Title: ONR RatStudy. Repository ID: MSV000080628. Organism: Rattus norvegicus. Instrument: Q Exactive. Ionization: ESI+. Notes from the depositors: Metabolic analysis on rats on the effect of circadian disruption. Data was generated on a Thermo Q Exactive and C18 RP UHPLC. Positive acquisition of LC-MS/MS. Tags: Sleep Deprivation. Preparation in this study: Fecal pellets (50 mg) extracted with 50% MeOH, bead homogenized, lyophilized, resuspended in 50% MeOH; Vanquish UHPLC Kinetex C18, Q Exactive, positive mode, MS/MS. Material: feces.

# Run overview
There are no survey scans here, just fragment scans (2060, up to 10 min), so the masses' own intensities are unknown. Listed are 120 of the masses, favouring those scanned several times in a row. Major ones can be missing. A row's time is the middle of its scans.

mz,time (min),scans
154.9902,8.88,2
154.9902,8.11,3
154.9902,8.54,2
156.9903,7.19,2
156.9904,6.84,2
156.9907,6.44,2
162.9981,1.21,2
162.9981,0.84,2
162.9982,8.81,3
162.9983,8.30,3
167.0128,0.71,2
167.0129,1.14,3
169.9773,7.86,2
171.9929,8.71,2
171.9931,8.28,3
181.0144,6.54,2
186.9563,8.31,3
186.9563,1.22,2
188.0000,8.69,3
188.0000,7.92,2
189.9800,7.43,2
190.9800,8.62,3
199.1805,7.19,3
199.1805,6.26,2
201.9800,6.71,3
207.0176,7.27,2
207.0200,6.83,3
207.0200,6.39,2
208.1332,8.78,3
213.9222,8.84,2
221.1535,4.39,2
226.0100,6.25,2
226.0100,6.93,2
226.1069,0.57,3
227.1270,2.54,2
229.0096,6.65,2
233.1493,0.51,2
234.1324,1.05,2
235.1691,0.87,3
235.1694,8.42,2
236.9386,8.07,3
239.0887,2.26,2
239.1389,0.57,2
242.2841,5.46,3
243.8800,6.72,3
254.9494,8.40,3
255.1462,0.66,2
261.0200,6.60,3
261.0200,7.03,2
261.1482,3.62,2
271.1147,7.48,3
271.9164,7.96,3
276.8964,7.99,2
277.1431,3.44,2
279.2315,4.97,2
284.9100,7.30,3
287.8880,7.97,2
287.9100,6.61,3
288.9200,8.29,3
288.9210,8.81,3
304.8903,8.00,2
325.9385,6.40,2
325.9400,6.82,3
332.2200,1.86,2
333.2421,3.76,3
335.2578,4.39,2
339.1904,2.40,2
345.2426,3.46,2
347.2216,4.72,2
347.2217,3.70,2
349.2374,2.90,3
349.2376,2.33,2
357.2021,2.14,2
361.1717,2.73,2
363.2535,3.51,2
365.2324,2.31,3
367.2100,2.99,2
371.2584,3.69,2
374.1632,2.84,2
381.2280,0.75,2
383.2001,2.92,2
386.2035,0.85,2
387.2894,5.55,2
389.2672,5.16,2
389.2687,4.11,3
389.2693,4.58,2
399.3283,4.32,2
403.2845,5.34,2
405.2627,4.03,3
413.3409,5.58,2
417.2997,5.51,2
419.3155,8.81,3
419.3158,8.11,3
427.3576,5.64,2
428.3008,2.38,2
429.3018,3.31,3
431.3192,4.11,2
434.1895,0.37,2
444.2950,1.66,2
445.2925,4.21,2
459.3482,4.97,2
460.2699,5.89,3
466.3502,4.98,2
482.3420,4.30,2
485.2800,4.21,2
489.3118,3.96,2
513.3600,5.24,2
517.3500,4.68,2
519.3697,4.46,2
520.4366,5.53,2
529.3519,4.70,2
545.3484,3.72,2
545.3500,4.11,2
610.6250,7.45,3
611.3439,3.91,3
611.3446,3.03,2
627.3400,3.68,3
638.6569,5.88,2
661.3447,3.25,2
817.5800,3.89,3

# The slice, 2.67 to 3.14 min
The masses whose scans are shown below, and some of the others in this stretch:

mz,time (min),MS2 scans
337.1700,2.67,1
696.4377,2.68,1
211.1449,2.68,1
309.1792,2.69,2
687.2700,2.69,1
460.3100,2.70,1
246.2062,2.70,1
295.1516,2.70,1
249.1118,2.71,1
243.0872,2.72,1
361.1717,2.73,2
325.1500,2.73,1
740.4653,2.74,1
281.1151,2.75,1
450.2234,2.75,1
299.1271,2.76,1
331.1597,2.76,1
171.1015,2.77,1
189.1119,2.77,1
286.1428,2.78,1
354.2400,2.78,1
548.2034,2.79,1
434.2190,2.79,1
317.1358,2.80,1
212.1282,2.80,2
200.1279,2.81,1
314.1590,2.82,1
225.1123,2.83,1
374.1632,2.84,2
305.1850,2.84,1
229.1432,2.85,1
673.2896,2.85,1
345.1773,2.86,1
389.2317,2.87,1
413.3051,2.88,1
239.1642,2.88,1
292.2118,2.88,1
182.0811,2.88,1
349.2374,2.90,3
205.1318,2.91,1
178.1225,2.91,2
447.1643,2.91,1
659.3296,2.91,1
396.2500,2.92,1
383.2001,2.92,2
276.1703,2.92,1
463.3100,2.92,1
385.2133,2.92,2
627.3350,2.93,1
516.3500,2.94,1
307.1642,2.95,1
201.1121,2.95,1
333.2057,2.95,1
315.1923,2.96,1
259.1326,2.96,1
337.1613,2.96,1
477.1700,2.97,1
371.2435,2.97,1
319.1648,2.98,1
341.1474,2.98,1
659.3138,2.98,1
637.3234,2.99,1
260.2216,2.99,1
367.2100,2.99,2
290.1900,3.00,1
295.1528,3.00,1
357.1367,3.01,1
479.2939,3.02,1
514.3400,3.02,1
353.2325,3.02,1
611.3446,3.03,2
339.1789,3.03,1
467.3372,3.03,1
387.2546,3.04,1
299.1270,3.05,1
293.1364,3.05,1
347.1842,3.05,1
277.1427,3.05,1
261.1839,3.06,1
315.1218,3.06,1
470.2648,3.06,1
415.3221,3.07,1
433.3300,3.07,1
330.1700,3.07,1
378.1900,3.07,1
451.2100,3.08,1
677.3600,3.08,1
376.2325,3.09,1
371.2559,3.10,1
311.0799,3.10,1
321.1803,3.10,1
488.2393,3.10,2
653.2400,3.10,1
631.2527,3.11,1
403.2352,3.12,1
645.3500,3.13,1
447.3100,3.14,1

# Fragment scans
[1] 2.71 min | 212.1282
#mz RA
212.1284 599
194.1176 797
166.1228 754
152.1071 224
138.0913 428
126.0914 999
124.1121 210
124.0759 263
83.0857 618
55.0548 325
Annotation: Ion formula C11H18NO3+; adduct and structure open.
Assigned peaks: 55.0548 = C4H7+ (C7H11NO3 lost); 83.0857 = C6H11+ (C5H7NO3 lost); 124.0759 = C7H10NO+ (C4H8O2 lost); 124.1121 = C8H14N+ (C3H4O3 lost); 126.0914 = C7H12NO+ (C4H6O2 lost); 138.0913 = C8H12NO+ (C3H6O2 lost); 152.1071 = C9H14NO+ (C2H4O2 lost); 166.1228 = C10H16NO+ (CH2O2 lost); 194.1176 = C11H16NO2+ (H2O lost); 212.1284 = precursor

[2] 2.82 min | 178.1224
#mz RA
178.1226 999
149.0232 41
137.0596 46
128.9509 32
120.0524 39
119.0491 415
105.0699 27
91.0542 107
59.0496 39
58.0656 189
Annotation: Ion formula C11H16NO+; adduct and structure open.
Ranked candidates for C11H16NO [M]+: (2-formylphenyl)methyl-trimethylazanium, C[N+](C)(C)Cc1ccccc1C=O: 0.16; trimethyl(phenacyl)azanium, C[N+](C)(C)CC(=O)c1ccccc1: 0.09; (3-formylphenyl)methyl-trimethylazanium, C[N+](C)(C)Cc1cccc(C=O)c1: 0.06; other: 0.69
Assigned peaks: 58.0656 = C3H8N+ (C8H8O lost); 59.0496 = C3H7O+ (C8H9N lost); 91.0542 = C7H7+ (C4H9NO lost); 105.0699 = C8H9+ (C3H7NO lost); 119.0491 = C8H7O+ (C3H9N lost); 178.1226 = precursor

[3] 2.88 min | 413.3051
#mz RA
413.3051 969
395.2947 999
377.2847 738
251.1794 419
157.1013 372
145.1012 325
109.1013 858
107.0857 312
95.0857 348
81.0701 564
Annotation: Precursor loses H2O to 395.2947, 2 H2O to 377.2847. Fragments with one fitting formula: 157.1013 C12H13+, 145.1012 C11H13+, 109.1013 C8H13+, 107.0857 C8H11+, 95.0857 C7H11+, 81.0701 C6H9+.

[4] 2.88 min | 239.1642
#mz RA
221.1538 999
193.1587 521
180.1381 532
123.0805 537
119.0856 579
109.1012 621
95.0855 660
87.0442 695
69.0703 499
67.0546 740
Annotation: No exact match. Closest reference: 1-methyl-4-(6-methylhept-5-en-2-yl)-2,3-dioxabicyclo[2.2.2]oct-5-ene, CC(C)=CCCC(C)C12C=CC(C)(CC1)OO2 ([M+H]+ 237.1849), shifted by +1.9793 (+O -CH2). 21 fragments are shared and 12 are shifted. Likely C14H22O3, observed as [M+H]+. The link is tentative.
Assigned peaks: 67.0546 = C5H7+ (C9H16O3 lost); 69.0703 = C5H9+ (C9H14O3 lost); 87.0442 = C4H7O2+ (C10H16O lost); 95.0855 = C7H11+ (C7H12O3 lost); 109.1012 = C8H13+ (C6H10O3 lost); 119.0856 = C9H11+ (C5H12O3 lost); 123.0805 = C8H11O+ (C6H12O2 lost); 193.1587 = C13H21O+ (CH2O2 lost); 221.1538 = C14H21O2+ (H2O lost)

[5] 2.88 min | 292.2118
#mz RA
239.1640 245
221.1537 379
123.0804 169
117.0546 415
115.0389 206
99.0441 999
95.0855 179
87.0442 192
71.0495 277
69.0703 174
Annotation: A weak lead: FA 14:1;O3, C14H26O5, [M+NH4]+.
Assigned peaks: 69.0703 = C5H9+; 71.0495 = C4H7O+; 87.0442 = C4H7O2+; 95.0855 = C7H11+; 99.0441 = C5H7O2+; 115.0389 = C5H7O3+; 117.0546 = C5H9O3+ (C9H21NO2 lost); 123.0804 = C8H11O+; 221.1537 = C14H21O2+; 239.1640 = C14H23O3+ (2 H2O + NH3 lost)

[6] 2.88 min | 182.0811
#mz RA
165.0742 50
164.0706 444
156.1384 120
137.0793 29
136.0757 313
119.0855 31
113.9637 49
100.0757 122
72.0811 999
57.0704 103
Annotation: Ion formula C9H12NO3+; adduct and structure open.

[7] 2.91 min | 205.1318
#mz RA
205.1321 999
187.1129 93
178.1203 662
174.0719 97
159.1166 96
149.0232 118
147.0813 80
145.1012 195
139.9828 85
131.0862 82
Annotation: Ion formula probably C10H18N2NaO+.
Assigned peaks: 131.0862 = C10H11+; 178.1203 = C9H17NNaO+ (HCN lost); 205.1321 = precursor

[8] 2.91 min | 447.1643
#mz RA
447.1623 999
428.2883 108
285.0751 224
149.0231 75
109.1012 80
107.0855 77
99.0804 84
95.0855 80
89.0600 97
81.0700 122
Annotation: Fragments with one fitting formula: 109.1012 C8H13+, 107.0855 C8H11+, 95.0855 C7H11+, 89.0600 C4H9O2+, 81.0700 C6H9+.

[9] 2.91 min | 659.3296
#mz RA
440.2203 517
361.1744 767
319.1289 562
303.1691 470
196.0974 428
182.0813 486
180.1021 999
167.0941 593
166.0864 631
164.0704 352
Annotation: Unknown.

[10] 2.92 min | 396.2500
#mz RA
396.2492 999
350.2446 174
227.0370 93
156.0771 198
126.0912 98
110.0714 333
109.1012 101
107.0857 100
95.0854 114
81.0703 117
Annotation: C20H34N3O5+; most likely C20H33N3O5 as [M+H]+. No structure assigned. Class: Carboxylic acids and derivatives.
Ranked candidates for C20H33N3O5 [M+H]+: O=C(O)CCCCCCCCCCCCC(=O)NC(Cc1cnc[nH]1)C(=O)O (in silico): 0.15; CCCCCCCCCCOC(=O)CCC(=O)NC(Cc1cnc[nH]1)C(=O)O (in silico): 0.03; other: 0.82
Assigned peaks: 81.0703 = C6H9+; 95.0854 = C7H11+; 107.0857 = C8H11+; 109.1012 = C8H13+; 110.0714 = C5H8N3+; 126.0912 = C7H12NO+; 156.0771 = C6H10N3O2+; 350.2446 = C19H32N3O3+ (CH2O2 lost); 396.2492 = precursor

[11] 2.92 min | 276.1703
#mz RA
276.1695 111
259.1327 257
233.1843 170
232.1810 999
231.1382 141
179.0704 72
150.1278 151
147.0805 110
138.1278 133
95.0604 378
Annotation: Ranked ion formulas (unconfirmed): C15H22N3O2+, score 0.21. Precursor loses CO2 to 232.1810. Fragments with one fitting formula: 150.1278 C10H16N+, 138.1278 C9H16N+, 95.0604 C5H7N2+.

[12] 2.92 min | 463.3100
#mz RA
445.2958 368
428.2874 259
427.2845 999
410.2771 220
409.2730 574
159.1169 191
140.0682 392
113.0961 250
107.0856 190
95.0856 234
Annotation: Fragments with one fitting formula: 159.1169 C12H15+, 107.0856 C8H11+, 95.0856 C7H11+.

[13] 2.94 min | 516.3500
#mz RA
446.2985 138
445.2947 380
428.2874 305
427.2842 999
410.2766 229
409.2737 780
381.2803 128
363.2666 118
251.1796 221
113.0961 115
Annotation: C27H50NO8+; most likely C27H46O8 as [M+NH4]+. No structure assigned. Class: Steroids and steroid derivatives.
Assigned peaks: 113.0961 = C7H13O+; 251.1796 = C19H23+; 381.2803 = C26H37O2+; 427.2842 = C27H39O4+; 445.2947 = C27H41O5+

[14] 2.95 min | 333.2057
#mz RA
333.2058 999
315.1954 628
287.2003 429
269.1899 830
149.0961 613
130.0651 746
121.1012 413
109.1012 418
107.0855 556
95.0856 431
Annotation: Ion formula C20H29O4+; adduct and structure open.
Assigned peaks: 95.0856 = C7H11+; 107.0855 = C8H11+; 109.1012 = C8H13+; 149.0961 = C10H13O+ (C10H16O3 lost); 269.1899 = C19H25O+ (CH2O2 + H2O lost); 287.2003 = C19H27O2+ (CH2O2 lost); 315.1954 = C20H27O3+ (H2O lost); 333.2058 = precursor

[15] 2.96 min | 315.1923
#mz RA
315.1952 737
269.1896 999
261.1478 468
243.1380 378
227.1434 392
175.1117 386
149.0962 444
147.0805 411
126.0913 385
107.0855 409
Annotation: Ion formula probably C20H27O3+.
Assigned peaks: 107.0855 = C8H11+; 147.0805 = C10H11O+ (C10H16O2 lost); 149.0962 = C10H13O+ (C10H14O2 lost); 175.1117 = C12H15O+ (C8H12O2 lost); 227.1434 = C16H19O+ (C4H8O2 lost); 243.1380 = C16H19O2+ (C4H8O lost); 261.1478 = C16H21O3+ (C4H6 lost); 269.1896 = C19H25O+ (CH2O2 lost); 315.1952 = precursor

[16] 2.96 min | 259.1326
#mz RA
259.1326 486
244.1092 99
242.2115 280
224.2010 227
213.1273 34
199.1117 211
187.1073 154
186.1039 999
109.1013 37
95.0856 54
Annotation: C16H19O3+; most likely C16H18O3 as [M+H]+. No structure assigned.
Assigned peaks: 95.0856 = C7H11+ (C9H8O3 lost); 186.1039 = C13H14O+•; 199.1117 = C14H15O+ (C2H4O2 lost); 259.1326 = precursor

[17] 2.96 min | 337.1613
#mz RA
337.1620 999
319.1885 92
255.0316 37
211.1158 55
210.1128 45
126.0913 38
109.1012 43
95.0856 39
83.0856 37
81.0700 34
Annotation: C16H26NaO6+; most likely C16H26O6 as [M+Na]+. No structure assigned. This scan alone may not settle the call.
Assigned peaks: 81.0700 = C6H9+; 83.0856 = C6H11+; 95.0856 = C7H11+; 109.1012 = C8H13+; 337.1620 = precursor

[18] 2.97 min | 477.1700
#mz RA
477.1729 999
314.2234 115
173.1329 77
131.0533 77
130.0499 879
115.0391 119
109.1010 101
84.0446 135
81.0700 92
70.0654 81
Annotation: Fragments with one fitting formula: 173.1329 C13H17+, 130.0499 C5H8NO3+, 115.0391 C5H7O3+, 109.1010 C8H13+, 84.0446 C4H6NO+, 81.0700 C6H9+, 70.0654 C4H8N+.

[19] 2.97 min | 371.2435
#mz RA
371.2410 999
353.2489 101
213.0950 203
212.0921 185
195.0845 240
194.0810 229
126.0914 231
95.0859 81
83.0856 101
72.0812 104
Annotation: Ion formula probably C20H35O6+. Another ion of the same compound would help confirm this.

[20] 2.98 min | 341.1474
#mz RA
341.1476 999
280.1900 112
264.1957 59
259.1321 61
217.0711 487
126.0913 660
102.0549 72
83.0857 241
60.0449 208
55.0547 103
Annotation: C17H22N2NaO4+; most likely C17H22N2O4 as [M+Na]+. No structure assigned. Another ion of the same compound would help confirm this.
Assigned peaks: 55.0547 = C4H7+; 60.0449 = C2H6NO+; 83.0857 = C6H11+; 102.0549 = C4H8NO2+; 126.0913 = C7H12NO+; 217.0711 = C10H12NNaO3+•; 341.1476 = precursor

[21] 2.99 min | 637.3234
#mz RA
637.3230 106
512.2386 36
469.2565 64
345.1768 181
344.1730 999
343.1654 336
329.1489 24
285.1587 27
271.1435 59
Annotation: C34H45N4O8+; most likely C17H22N2O4 as [2M+H]+. No structure assigned. Another ion of the same compound would help confirm this.
Assigned peaks: 271.1435 = C16H19N2O2+; 343.1654 = C19H23N2O4+; 344.1730 = C19H24N2O4+•; 637.3230 = precursor

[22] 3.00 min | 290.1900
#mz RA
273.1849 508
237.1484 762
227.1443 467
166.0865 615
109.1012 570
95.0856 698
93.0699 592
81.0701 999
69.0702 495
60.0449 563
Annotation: Fragments with one fitting formula: 109.1012 C8H13+, 95.0856 C7H11+, 93.0699 C7H9+, 81.0701 C6H9+, 69.0702 C5H9+, 60.0449 C2H6NO+.

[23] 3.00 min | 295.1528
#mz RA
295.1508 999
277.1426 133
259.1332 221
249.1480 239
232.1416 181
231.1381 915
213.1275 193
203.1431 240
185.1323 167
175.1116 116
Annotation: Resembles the [M+H]+ spectrum of parthenolide (C=C1C(=O)OC2C1CCC(C)=CCCC1(C)OC21, m/z 249.1485); the precursor differs by +CH2O2. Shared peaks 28, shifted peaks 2. Likely C16H22O5, observed as [M+H]+. The scaffold is a hypothesis.
Assigned peaks: 175.1116 = C12H15O+ (C4H8O4 lost); 185.1323 = C14H17+ (C2H6O5 lost); 203.1431 = C14H19O+ (C2H4O4 lost); 213.1275 = C15H17O+; 231.1381 = C15H19O2+ (CH2O2 + H2O lost); 249.1480 = C15H21O3+ (CH2O2 lost); 259.1332 = C16H19O3+ (2 H2O lost); 277.1426 = C16H21O4+ (H2O lost); 295.1508 = precursor

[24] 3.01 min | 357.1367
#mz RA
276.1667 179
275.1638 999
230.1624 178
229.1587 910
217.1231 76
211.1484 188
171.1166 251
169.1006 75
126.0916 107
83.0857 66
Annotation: Ion formula probably C17H25O6S+. This scan alone may not settle the call.
Assigned peaks: 83.0857 = C6H11+; 169.1006 = C13H13+; 171.1166 = C13H15+ (C4H10O6S lost); 211.1484 = C16H19+; 217.1231 = C14H17O2+ (C3H8O4S lost); 229.1587 = C16H21O+ (CH4O5S lost); 275.1638 = C17H23O3+ (H2O3S lost)

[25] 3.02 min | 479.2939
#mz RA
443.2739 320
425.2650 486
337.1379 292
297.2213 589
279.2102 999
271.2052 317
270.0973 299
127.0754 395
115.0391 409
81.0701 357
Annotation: Ranked ion formulas (unconfirmed): C26H43N2O4S+, score 0.38. Precursor loses 2 H2O to 443.2739. Fragments with one fitting formula: 115.0391 C5H7O3+, 81.0701 C6H9+.

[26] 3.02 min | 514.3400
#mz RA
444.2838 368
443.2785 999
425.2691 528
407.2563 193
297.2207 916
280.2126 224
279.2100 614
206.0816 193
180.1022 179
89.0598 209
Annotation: Ion formula probably C27H48NO8+.
Assigned peaks: 180.1022 = C10H14NO2+; 206.0816 = C11H12NO3+; 279.2100 = C21H27+; 425.2691 = C27H37O4+; 443.2785 = C27H39O5+

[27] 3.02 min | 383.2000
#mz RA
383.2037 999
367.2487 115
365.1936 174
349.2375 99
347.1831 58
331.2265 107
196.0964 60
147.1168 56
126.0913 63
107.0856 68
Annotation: Fragments with one fitting formula: 147.1168 C11H15+, 107.0856 C8H11+.

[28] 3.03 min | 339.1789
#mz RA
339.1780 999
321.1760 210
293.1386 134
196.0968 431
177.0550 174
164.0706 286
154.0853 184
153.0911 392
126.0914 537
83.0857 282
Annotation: Ion formula probably C16H28NaO6+. This spectrum alone may not be enough to confirm it.
Assigned peaks: 83.0857 = C6H11+; 153.0911 = C9H13O2+ (C7H15NaO4 lost); 177.0550 = C10H9O3+; 339.1780 = precursor

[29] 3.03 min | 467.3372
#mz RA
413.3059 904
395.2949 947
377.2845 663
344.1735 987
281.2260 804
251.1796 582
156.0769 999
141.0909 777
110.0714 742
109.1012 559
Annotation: C27H47O6+; most likely C27H46O6 as [M+H]+. No structure assigned. Class: Steroids and steroid derivatives. This scan alone may not settle the call.
Assigned peaks: 109.1012 = C8H13+; 141.0909 = C8H13O2+; 251.1796 = C19H23+; 377.2845 = C27H37O+; 395.2949 = C27H39O2+; 413.3059 = C27H41O3+ (3 H2O lost)

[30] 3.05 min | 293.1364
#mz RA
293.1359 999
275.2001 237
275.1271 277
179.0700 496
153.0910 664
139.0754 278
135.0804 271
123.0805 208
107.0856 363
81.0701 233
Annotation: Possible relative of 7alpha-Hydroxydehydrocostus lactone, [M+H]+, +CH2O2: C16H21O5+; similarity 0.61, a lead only. Ranked ion formulas (unconfirmed): C16H21O5+, score 0.77. If right, neutral C16H20O5, [M+H]+. If C16H21O5+: fragments: 275.1271 C16H19O4+, 179.0700 C10H11O3+, 153.0910 C9H13O2+, 139.0754 C8H11O2+, 135.0804 C9H11O+, 123.0805 C8H11O+, 107.0856 C8H11+, 81.0701 C6H9+. Precursor loses H2O to 275.1271.

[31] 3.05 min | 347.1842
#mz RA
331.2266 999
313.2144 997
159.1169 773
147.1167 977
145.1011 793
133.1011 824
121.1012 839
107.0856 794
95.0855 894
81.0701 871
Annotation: Ion formula C20H27O5+; adduct and structure open.
Assigned peaks: 81.0701 = C6H9+; 95.0855 = C7H11+; 107.0856 = C8H11+; 133.1011 = C10H13+; 145.1011 = C11H13+; 147.1167 = C11H15+; 159.1169 = C12H15+ (C8H12O5 lost)

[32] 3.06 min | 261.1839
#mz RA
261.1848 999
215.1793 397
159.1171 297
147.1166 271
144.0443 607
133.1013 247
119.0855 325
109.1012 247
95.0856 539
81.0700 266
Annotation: Ion formula C17H25O2+; adduct and structure open.
Assigned peaks: 81.0700 = C6H9+ (C11H16O2 lost); 95.0856 = C7H11+ (C10H14O2 lost); 109.1012 = C8H13+ (C9H12O2 lost); 119.0855 = C9H11+ (C8H14O2 lost); 133.1013 = C10H13+ (C7H12O2 lost); 147.1166 = C11H15+ (C6H10O2 lost); 159.1171 = C12H15+ (C5H10O2 lost); 215.1793 = C16H23+ (CH2O2 lost); 261.1848 = precursor

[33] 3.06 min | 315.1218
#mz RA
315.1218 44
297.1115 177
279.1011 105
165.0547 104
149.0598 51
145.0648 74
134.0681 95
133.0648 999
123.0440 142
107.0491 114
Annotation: C18H19O5+; most likely C18H18O5 as [M+H]+. No structure assigned. Class: Furanoid lignans.
Ranked candidates for C18H18O5 [M+H]+: 5-Hydroxyenterolactone, O=C1OCC(Cc2cccc(O)c2)C1Cc1cc(O)cc(O)c1: 0.26; 4'-Hydroxyenterolactone, O=C1OCC(Cc2ccc(O)c(O)c2)C1Cc1cccc(O)c1: 0.10; 4-Hydroxyenterolactone, O=C1OCC(Cc2cccc(O)c2)C1Cc1ccc(O)c(O)c1: 0.08; 6'-Hydroxyenterolactone, O=C1OCC(Cc2cc(O)ccc2O)C1Cc1cccc(O)c1: 0.04; 6-Hydroxyenterolactone, O=C1OCC(Cc2cccc(O)c2)C1Cc1cc(O)ccc1O: 0.04; other: 0.48
Assigned peaks: 107.0491 = C7H7O+; 123.0440 = C7H7O2+ (C11H12O3 lost); 133.0648 = C9H9O+ (C9H10O4 lost); 145.0648 = C10H9O+ (C8H10O4 lost); 149.0598 = C9H9O2+ (C9H10O3 lost); 165.0547 = C9H9O3+ (C9H10O2 lost); 279.1011 = C18H15O3+ (2 H2O lost); 297.1115 = C18H17O4+ (H2O lost); 315.1218 = precursor

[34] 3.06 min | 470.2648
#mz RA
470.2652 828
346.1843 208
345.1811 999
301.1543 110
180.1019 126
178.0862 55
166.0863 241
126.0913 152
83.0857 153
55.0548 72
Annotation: Ion formula probably C26H36N3O5+. Possibly formed in the source.
Assigned peaks: 55.0548 = C4H7+; 83.0857 = C6H11+; 126.0913 = C7H12NO+; 166.0863 = C9H12NO2+; 178.0862 = C10H12NO2+; 180.1019 = C10H14NO2+; 301.1543 = C17H21N2O3+ (C9H15NO2 lost); 345.1811 = C19H25N2O4+ (C7H11NO lost); 470.2652 = precursor

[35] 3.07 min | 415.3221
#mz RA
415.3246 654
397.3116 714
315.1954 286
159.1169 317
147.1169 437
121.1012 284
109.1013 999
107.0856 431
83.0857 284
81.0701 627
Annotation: Precursor loses H2O to 397.3116. Fragments with one fitting formula: 159.1169 C12H15+, 147.1169 C11H15+, 109.1013 C8H13+, 107.0856 C8H11+, 83.0857 C6H11+, 81.0701 C6H9+.

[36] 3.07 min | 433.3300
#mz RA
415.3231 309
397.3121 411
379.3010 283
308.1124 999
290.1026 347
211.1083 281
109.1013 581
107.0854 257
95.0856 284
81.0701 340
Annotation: Fragments with one fitting formula: 109.1013 C8H13+, 107.0854 C8H11+, 95.0856 C7H11+, 81.0701 C6H9+.

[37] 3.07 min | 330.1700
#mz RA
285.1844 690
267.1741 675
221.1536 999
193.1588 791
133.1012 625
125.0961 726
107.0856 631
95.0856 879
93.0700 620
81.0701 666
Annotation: Ion formula probably C19H24NO4+.
Assigned peaks: 81.0701 = C6H9+; 93.0700 = C7H9+; 95.0856 = C7H11+; 107.0856 = C8H11+; 125.0961 = C8H13O+; 133.1012 = C10H13+ (C9H11NO4 lost); 193.1588 = C13H21O+ (C6H3NO3 lost); 221.1536 = C14H21O2+ (C5H3NO2 lost)

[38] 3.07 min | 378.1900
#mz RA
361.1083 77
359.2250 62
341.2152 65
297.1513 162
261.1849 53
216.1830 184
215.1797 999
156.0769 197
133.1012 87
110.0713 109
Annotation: Ion formula probably C18H29NNaO6+. Another ion of the same compound would help confirm this.
Assigned peaks: 133.1012 = C10H13+; 215.1797 = C16H23+ (C2H6NNaO6 lost); 261.1849 = C17H25O2+ (CH4NNaO4 lost)

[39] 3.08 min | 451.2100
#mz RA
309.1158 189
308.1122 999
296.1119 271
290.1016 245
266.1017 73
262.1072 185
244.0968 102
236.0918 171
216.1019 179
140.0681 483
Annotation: Ion formula probably C22H31N2O8+.
Assigned peaks: 216.1019 = C13H14NO2+; 236.0918 = C12H14NO4+; 244.0968 = C14H14NO3+; 262.1072 = C14H16NO4+ (C8H15NO4 lost); 266.1017 = C13H16NO5+ (C9H15NO3 lost); 290.1016 = C15H16NO5+ (C7H15NO3 lost); 296.1119 = C14H18NO6+ (C8H13NO2 lost); 308.1122 = C15H18NO6+ (C7H13NO2 lost)

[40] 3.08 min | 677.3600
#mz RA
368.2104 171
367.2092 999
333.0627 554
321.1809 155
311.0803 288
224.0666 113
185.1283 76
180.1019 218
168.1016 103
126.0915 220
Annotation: Unknown.

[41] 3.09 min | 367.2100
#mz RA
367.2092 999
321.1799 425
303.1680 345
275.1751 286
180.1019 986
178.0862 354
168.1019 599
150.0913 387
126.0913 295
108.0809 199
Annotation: Ion formula probably C20H31O6+. This scan alone may not settle the call. Much of the strong signal is not assigned to this ion.

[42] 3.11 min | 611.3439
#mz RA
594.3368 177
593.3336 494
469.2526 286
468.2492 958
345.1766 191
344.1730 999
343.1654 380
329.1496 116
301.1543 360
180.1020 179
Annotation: C33H47N4O7+; most likely C33H46N4O7 as [M+H]+. No structure assigned. Class: Tetrapyrroles and derivatives.
Assigned peaks: 180.1020 = C10H14NO2+; 301.1543 = C17H21N2O3+; 329.1496 = C18H21N2O4+; 343.1654 = C19H23N2O4+; 344.1730 = C19H24N2O4+•; 468.2492 = C26H34N3O5+ (C7H13NO2 lost); 593.3336 = C33H45N4O6+ (H2O lost)

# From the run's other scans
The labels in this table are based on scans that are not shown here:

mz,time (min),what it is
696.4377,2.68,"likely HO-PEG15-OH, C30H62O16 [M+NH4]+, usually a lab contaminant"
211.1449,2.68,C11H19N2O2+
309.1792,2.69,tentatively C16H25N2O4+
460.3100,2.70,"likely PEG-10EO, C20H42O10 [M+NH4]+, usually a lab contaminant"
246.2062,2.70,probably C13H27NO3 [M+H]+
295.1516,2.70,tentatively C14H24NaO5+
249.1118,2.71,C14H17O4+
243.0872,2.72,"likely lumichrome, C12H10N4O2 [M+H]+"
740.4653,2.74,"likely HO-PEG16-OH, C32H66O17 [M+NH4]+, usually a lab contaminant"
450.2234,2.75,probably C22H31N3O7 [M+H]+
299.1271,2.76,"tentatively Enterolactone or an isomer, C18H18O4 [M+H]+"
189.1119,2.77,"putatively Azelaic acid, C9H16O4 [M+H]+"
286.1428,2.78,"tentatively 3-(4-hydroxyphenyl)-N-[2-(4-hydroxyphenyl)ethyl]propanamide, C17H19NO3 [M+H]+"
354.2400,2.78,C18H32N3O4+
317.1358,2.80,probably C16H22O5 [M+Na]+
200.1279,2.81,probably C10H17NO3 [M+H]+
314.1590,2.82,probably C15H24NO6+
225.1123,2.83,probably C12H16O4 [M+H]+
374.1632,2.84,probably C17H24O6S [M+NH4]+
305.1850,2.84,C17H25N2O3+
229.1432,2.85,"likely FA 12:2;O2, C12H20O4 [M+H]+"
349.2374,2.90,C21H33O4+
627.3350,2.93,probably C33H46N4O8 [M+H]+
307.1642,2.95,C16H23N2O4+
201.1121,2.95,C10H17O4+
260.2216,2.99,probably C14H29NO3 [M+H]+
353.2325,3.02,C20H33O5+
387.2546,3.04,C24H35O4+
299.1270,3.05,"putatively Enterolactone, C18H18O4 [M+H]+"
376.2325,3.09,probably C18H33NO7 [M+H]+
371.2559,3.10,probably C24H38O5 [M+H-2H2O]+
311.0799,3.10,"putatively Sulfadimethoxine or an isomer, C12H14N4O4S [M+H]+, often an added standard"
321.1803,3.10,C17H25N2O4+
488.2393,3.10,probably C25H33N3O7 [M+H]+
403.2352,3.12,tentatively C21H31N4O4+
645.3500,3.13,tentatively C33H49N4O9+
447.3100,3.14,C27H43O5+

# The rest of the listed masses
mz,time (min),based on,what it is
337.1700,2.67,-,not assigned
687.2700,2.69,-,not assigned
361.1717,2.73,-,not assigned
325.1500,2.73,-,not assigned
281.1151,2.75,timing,probably [M+H-H2O]+ of the molecule that gives 299.1271 (tentatively Enterolactone or an isomer)
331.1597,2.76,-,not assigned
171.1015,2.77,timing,probably [M+H-H2O]+ of the molecule that gives 189.1119 (putatively Azelaic acid)
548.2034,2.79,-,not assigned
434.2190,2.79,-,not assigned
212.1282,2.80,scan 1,C11H18NO3+
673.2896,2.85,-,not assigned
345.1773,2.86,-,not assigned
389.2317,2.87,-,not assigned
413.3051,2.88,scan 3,not assigned
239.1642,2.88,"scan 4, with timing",probably [M+H-2H2O]+ of the molecule that gives 292.2118 (tentatively FA 14:1;O3)
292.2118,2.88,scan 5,"tentatively FA 14:1;O3, C14H26O5 [M+NH4]+"
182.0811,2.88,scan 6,probably C9H12NO3+
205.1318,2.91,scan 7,tentatively C10H18N2NaO+
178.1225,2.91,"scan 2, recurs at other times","C11H16NO+ (perhaps background, or a peak's tail)"
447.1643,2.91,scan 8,not assigned
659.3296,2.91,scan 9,not assigned
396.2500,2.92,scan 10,probably C20H33N3O5 [M+H]+
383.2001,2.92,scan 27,not assigned
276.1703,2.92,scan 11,not assigned
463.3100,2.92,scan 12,not assigned
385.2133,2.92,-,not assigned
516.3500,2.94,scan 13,probably C27H46O8 [M+NH4]+
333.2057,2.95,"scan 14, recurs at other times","C20H29O4+ (perhaps background, or a peak's tail)"
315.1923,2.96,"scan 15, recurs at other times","tentatively C20H27O3+ (perhaps background, or a peak's tail)"
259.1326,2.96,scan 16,probably C16H18O3 [M+H]+
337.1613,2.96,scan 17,probably C16H26O6 [M+Na]+
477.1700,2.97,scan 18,not assigned
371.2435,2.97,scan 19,tentatively C20H35O6+
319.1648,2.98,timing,probably [M+H]+ of the molecule that gives 341.1474 (C17H22N2O4)
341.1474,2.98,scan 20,probably C17H22N2O4 [M+Na]+
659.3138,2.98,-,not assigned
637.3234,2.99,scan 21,probably C17H22N2O4 [2M+H]+
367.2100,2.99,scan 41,tentatively C20H31O6+ (the spectrum may be mixed)
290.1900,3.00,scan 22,not assigned
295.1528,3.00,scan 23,probably C16H22O5 [M+H]+
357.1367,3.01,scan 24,tentatively C17H25O6S+
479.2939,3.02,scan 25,not assigned
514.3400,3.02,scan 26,tentatively C27H48NO8+
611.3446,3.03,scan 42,probably C33H46N4O7 [M+H]+
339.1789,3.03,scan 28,tentatively C16H28NaO6+
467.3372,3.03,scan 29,probably C27H46O6 [M+H]+
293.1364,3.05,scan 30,not assigned
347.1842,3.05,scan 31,C20H27O5+
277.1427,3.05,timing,probably [M+H-H2O]+ of the molecule that gives 295.1528 (C16H22O5)
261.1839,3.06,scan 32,C17H25O2+
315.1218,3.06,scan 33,probably C18H18O5 [M+H]+
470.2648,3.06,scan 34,tentatively C26H36N3O5+
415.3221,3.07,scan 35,not assigned
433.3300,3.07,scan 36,not assigned
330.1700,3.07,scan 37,tentatively C19H24NO4+
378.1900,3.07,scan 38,tentatively C18H29NNaO6+
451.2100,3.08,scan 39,tentatively C22H31N2O8+
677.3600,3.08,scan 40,not assigned
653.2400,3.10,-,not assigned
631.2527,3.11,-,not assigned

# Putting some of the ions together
- At 2.76 min, 2 masses probably come from one molecule, tentatively Enterolactone or an isomer (C18H18O4): 299.1271 [M+H]+ and 281.1151 [M+H-H2O]+.
- At 2.77 min, 2 masses probably come from one molecule, putatively Azelaic acid (C9H16O4): 189.1119 [M+H]+ and 171.1015 [M+H-H2O]+.
- At 2.88 min, 2 masses probably come from one molecule, tentatively FA 14:1;O3 (C14H26O5): 292.2118 [M+NH4]+ and 239.1642 [M+H-2H2O]+.
- At 2.98 min, 2 masses probably come from one molecule, C17H22N2O4: 341.1474 [M+Na]+ and 319.1648 [M+H]+.
- At 3.00 min, 2 masses probably come from one molecule, C16H22O5: 295.1528 [M+H]+ and 277.1427 [M+H-H2O]+.